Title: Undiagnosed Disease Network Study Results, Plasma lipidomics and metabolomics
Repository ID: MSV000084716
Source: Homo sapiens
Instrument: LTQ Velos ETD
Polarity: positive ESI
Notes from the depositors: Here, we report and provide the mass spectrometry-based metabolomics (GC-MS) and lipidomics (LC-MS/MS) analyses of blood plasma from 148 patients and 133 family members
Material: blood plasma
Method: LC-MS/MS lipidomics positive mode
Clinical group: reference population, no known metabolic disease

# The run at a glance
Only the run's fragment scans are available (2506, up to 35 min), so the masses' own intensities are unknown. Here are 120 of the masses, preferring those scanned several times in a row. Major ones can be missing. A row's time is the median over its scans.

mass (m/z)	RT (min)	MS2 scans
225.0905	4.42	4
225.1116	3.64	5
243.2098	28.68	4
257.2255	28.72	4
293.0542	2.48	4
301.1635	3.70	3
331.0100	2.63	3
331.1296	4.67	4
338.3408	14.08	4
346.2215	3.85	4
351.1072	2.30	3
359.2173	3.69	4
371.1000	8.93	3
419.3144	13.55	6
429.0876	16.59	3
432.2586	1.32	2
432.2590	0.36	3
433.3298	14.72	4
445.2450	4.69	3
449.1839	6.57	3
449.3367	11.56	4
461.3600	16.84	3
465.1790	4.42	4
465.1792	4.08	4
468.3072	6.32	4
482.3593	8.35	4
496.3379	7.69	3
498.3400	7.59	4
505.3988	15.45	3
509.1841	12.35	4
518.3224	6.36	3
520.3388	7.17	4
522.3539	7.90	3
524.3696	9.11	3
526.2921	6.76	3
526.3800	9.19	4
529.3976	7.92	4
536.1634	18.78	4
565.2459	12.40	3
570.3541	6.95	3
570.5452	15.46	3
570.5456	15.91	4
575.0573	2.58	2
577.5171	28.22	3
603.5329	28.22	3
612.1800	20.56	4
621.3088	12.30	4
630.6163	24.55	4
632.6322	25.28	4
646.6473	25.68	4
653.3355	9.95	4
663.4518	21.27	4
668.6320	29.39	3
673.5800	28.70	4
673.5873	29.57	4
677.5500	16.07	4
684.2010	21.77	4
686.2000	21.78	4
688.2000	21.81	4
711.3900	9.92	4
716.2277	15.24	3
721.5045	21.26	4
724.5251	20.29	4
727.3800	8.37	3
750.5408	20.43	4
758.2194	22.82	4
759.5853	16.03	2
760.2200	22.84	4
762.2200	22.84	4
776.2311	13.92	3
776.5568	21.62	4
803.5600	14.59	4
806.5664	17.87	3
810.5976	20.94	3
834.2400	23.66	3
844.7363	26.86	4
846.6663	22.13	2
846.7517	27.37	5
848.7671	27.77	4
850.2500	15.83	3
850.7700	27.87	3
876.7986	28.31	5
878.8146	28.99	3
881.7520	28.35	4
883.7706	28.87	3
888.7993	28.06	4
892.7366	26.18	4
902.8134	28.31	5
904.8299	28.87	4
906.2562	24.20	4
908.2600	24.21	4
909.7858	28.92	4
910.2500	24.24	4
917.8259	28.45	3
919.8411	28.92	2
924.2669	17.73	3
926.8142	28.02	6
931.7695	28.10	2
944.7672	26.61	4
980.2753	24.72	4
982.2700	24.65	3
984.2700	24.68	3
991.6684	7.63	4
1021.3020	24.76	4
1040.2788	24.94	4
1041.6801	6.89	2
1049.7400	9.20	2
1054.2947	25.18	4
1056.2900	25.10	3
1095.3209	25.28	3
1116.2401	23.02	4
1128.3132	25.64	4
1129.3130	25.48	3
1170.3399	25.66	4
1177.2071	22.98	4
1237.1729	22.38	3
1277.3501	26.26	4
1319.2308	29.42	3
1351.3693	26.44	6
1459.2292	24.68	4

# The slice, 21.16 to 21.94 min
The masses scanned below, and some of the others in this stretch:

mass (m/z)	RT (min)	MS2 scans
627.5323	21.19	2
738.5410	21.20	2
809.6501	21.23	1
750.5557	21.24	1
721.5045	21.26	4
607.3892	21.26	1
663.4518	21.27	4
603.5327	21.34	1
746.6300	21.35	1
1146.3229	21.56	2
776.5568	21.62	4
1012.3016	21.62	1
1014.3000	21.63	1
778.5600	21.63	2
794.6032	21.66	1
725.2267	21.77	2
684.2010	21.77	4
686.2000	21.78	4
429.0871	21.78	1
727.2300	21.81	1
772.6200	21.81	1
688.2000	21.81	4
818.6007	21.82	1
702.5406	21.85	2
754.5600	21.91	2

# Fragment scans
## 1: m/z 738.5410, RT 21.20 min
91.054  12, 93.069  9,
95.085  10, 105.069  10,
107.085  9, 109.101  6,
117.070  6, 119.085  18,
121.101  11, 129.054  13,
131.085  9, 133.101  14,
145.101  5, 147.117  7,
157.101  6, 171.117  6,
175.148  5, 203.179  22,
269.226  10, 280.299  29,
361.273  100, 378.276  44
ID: The ion is C42H77NO7P+. Class: Glycerophospholipids.
Peak formulas, by exact mass:
- 91.054 = C7H7+
- 93.069 = C7H9+
- 95.085 = C7H11+
- 105.069 = C8H9+
- 107.085 = C8H11+
- 109.101 = C8H13+
- 117.070 = C9H9+
- 119.085 = C9H11+
- 121.101 = C9H13+
- 129.054 = C6H9O3+
- 131.085 = C10H11+
- 133.101 = C10H13+
- 145.101 = C11H13+
- 147.117 = C11H15+
- 157.101 = C12H13+
- 171.117 = C13H15+
- 175.148 = C13H19+
- 203.179 = C15H23+
- 269.226 = C20H29+
- 280.299 = C19H38N+
- 361.273 = C23H37O3+
- 378.276 = C19H41NO4P+

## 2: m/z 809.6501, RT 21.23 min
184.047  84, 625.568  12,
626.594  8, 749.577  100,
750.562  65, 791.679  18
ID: Ion formula probably C47H90N2O6P+. A better scan would help confirm this.

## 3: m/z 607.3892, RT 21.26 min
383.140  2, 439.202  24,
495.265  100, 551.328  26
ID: C38H56O4P+; most likely C38H55O4P as [M+H]+. No structure assigned. Class: Organic phosphoric acids and derivatives.
Peak formulas, by exact mass:
- 439.202 = C26H32O4P+
- 495.265 = C30H40O4P+
- 551.328 = C34H48O4P+
Possible structures for C38H55O4P [M+H]+ (probability):
- CC(C)(C)c1ccc(OP(=O)(Oc2ccc(C(C)(C)C)cc2C(C)(C)C)Oc2ccc(C(C)(C)C)cc2C(C)(C)C)cc1 (in silico) 0.16
- (2-tert-butylphenyl) bis(2,4-ditert-butylphenyl) phosphate, CC(C)(C)c1ccc(OP(=O)(Oc2ccccc2C(C)(C)C)Oc2ccc(C(C)(C)C)cc2C(C)(C)C)c(C(C)(C)C)c1 0.04
- none of these 0.80

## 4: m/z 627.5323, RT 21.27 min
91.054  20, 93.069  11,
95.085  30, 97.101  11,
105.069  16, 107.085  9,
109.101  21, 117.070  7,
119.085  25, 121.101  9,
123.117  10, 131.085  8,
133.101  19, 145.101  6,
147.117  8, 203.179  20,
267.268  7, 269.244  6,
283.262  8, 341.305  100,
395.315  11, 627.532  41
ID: The ion is C41H71O4+. Class: Glycerolipids.
Peak formulas, by exact mass:
- 91.054 = C7H7+
- 93.069 = C7H9+
- 95.085 = C7H11+
- 97.101 = C7H13+
- 105.069 = C8H9+
- 107.085 = C8H11+
- 109.101 = C8H13+
- 117.070 = C9H9+
- 119.085 = C9H11+
- 121.101 = C9H13+
- 123.117 = C9H15+
- 131.085 = C10H11+
- 133.101 = C10H13+
- 145.101 = C11H13+
- 147.117 = C11H15+
- 203.179 = C15H23+
- 267.268 = C18H35O+
- 283.262 = C18H35O2+
- 341.305 = C21H41O3+
- 395.315 = C24H43O4+
- 627.532 = precursor

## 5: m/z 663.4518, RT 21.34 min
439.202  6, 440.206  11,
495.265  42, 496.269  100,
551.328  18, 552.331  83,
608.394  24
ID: Likely Tris(2,4-di-tert-butylphenyl)phosphate, CC(C)(C)c1ccc(OP(=O)(Oc2ccc(C(C)(C)C)cc2C(C)(C)C)Oc2ccc(C(C)(C)C)cc2C(C)(C)C)c(C(C)(C)C)c1 (C42H63O4P, [M+H]+).

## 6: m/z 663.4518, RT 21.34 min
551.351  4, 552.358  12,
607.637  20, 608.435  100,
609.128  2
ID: Likely Tris(2,4-di-tert-butylphenyl)phosphate, CC(C)(C)c1ccc(OP(=O)(Oc2ccc(C(C)(C)C)cc2C(C)(C)C)Oc2ccc(C(C)(C)C)cc2C(C)(C)C)c(C(C)(C)C)c1 (C42H63O4P, [M+H]+). Class: Organic phosphoric acids and derivatives. A better scan would help confirm this.
Peak formulas, by exact mass:
- 608.435 = C39H61O3P+•
Possible structures for C42H63O4P [M+H]+ (probability):
- Tris(2,4-di-tert-butylphenyl)phosphate, CC(C)(C)c1ccc(OP(=O)(Oc2ccc(C(C)(C)C)cc2C(C)(C)C)Oc2ccc(C(C)(C)C)cc2C(C)(C)C)c(C(C)(C)C)c1 0.77
- none of these 0.23

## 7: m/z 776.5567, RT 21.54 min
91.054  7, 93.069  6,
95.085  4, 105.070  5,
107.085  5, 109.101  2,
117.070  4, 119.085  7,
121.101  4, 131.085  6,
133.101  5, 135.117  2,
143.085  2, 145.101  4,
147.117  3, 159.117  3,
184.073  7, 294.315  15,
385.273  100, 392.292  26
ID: The ion is C45H79NO7P+. Class: Glycerophospholipids.
Peak formulas, by exact mass:
- 91.054 = C7H7+
- 93.069 = C7H9+
- 95.085 = C7H11+
- 105.070 = C8H9+
- 107.085 = C8H11+
- 117.070 = C9H9+
- 119.085 = C9H11+
- 121.101 = C9H13+
- 131.085 = C10H11+
- 133.101 = C10H13+
- 145.101 = C11H13+
- 184.073 = C5H15NO4P+
- 294.315 = C20H40N+
- 385.273 = C25H37O3+
- 392.292 = C20H43NO4P+

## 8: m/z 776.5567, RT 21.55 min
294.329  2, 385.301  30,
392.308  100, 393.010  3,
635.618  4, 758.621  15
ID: The ion is C45H79NO7P+. Class: Glycerophospholipids. A better scan would help confirm this.

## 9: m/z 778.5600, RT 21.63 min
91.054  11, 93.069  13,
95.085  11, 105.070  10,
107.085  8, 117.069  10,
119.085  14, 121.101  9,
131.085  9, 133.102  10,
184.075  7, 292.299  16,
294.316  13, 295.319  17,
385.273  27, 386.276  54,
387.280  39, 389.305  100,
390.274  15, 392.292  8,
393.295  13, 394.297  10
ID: Fragments with one fitting formula: 131.085 C10H11+, 121.101 C9H13+, 119.085 C9H11+, 117.069 C9H9+, 107.085 C8H11+, 105.070 C8H9+, 95.085 C7H11+, 93.069 C7H9+, 91.054 C7H7+.

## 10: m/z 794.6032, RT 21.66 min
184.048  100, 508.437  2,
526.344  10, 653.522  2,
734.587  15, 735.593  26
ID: C46H85NO7P+; most likely C46H84NO7P as [M+H]+. No structure assigned. Class: Glycerophospholipids. A better scan would help confirm this.
Peak formulas, by exact mass:
- 735.593 = C44H82NO5P+•

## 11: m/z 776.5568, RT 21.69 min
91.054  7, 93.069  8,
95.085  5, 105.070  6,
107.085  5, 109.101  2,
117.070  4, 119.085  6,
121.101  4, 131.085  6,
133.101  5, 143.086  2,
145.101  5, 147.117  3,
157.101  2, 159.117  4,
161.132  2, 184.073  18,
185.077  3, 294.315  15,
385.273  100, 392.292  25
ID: The ion is C45H79NO7P+. Class: Glycerophospholipids.
Peak formulas, by exact mass:
- 91.054 = C7H7+
- 93.069 = C7H9+
- 95.085 = C7H11+
- 105.070 = C8H9+
- 107.085 = C8H11+
- 119.085 = C9H11+
- 121.101 = C9H13+
- 131.085 = C10H11+
- 133.101 = C10H13+
- 145.101 = C11H13+
- 184.073 = C5H15NO4P+
- 294.315 = C20H40N+
- 385.273 = C25H37O3+
- 392.292 = C20H43NO4P+

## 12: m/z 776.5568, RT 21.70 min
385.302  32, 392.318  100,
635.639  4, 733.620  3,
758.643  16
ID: The ion is C45H79NO7P+. A better scan would help confirm this.

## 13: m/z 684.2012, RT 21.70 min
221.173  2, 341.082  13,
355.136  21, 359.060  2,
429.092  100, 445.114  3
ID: Likely siloxane background ion. A better scan would help confirm this.

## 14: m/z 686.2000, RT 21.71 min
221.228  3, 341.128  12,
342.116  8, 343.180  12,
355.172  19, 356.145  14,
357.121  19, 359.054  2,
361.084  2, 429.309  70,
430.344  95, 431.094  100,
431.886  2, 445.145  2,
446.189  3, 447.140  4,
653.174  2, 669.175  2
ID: Likely siloxane background ion. A better scan would help confirm this.

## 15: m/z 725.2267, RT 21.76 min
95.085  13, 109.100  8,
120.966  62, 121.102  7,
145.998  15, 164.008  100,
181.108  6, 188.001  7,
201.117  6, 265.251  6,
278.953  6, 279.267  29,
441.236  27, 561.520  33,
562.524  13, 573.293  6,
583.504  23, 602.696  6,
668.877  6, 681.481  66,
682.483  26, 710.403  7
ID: Fragments with one fitting formula: 109.100 C8H13+, 95.085 C7H11+.

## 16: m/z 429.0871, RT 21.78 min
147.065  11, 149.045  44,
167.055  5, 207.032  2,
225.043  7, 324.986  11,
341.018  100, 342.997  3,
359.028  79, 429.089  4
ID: Likely siloxane background ion.

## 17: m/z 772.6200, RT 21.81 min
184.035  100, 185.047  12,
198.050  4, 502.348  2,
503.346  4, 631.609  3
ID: Ion formula probably C44H87NO7P+. A better scan would help confirm this. Some main peaks are unassigned, so the spectrum may be mixed.

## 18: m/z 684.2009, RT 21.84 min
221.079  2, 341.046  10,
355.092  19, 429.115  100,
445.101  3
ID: Likely siloxane background ion. A better scan would help confirm this.

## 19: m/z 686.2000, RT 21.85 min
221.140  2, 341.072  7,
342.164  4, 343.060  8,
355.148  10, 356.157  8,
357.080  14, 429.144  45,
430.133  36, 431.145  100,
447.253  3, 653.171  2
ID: Likely siloxane background ion. A better scan would help confirm this.

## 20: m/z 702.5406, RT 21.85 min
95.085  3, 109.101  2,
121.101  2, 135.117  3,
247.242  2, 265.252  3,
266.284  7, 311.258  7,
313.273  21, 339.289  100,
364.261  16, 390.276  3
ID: C39H77NO7P+; most likely C39H76NO7P as [M+H]+. No structure assigned. Class: Glycerophospholipids.
Peak formulas, by exact mass:
- 266.284 = C18H36N+
- 311.258 = C19H35O3+
- 313.273 = C19H37O3+
- 339.289 = C21H39O3+
- 364.261 = C18H39NO4P+

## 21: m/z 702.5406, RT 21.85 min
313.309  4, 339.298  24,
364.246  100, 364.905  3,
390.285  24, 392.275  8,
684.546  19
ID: The ion is C39H77NO7P+. A better scan would help confirm this.

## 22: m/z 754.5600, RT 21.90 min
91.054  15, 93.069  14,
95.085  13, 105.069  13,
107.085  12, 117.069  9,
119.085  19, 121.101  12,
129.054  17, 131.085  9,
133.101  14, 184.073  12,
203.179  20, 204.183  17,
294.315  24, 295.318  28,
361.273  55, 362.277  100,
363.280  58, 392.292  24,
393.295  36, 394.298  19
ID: Fragments with one fitting formula: 133.101 C10H13+, 131.085 C10H11+, 129.054 C6H9O3+, 121.101 C9H13+, 119.085 C9H11+, 117.069 C9H9+, 107.085 C8H11+, 105.069 C8H9+, 95.085 C7H11+, 93.069 C7H9+, 91.054 C7H7+.

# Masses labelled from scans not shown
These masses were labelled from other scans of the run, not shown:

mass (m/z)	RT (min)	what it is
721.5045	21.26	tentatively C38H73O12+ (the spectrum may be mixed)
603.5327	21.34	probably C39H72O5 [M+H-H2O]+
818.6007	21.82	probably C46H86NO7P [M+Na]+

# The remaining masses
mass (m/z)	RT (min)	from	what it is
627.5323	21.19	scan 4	C41H71O4+
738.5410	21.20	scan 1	C42H77NO7P+
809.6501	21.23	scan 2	tentatively C47H90N2O6P+
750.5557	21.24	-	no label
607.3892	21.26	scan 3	probably C38H55O4P [M+H]+
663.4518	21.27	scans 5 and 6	likely Tris(2,4-di-tert-butylphenyl)phosphate, C42H63O4P [M+H]+, usually a lab contaminant
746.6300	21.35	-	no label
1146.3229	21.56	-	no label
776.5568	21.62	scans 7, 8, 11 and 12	C45H79NO7P+
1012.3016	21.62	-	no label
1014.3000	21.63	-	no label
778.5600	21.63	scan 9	no label
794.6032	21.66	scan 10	probably C46H84NO7P [M+H]+
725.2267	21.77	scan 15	no label
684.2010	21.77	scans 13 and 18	probably a siloxane background ion
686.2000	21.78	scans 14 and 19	probably a siloxane background ion
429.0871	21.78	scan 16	probably a siloxane background ion
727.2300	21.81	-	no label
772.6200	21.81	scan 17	tentatively C44H87NO7P+ (the spectrum may be mixed)
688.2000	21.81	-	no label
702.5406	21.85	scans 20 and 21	probably C39H76NO7P [M+H]+
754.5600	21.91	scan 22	no label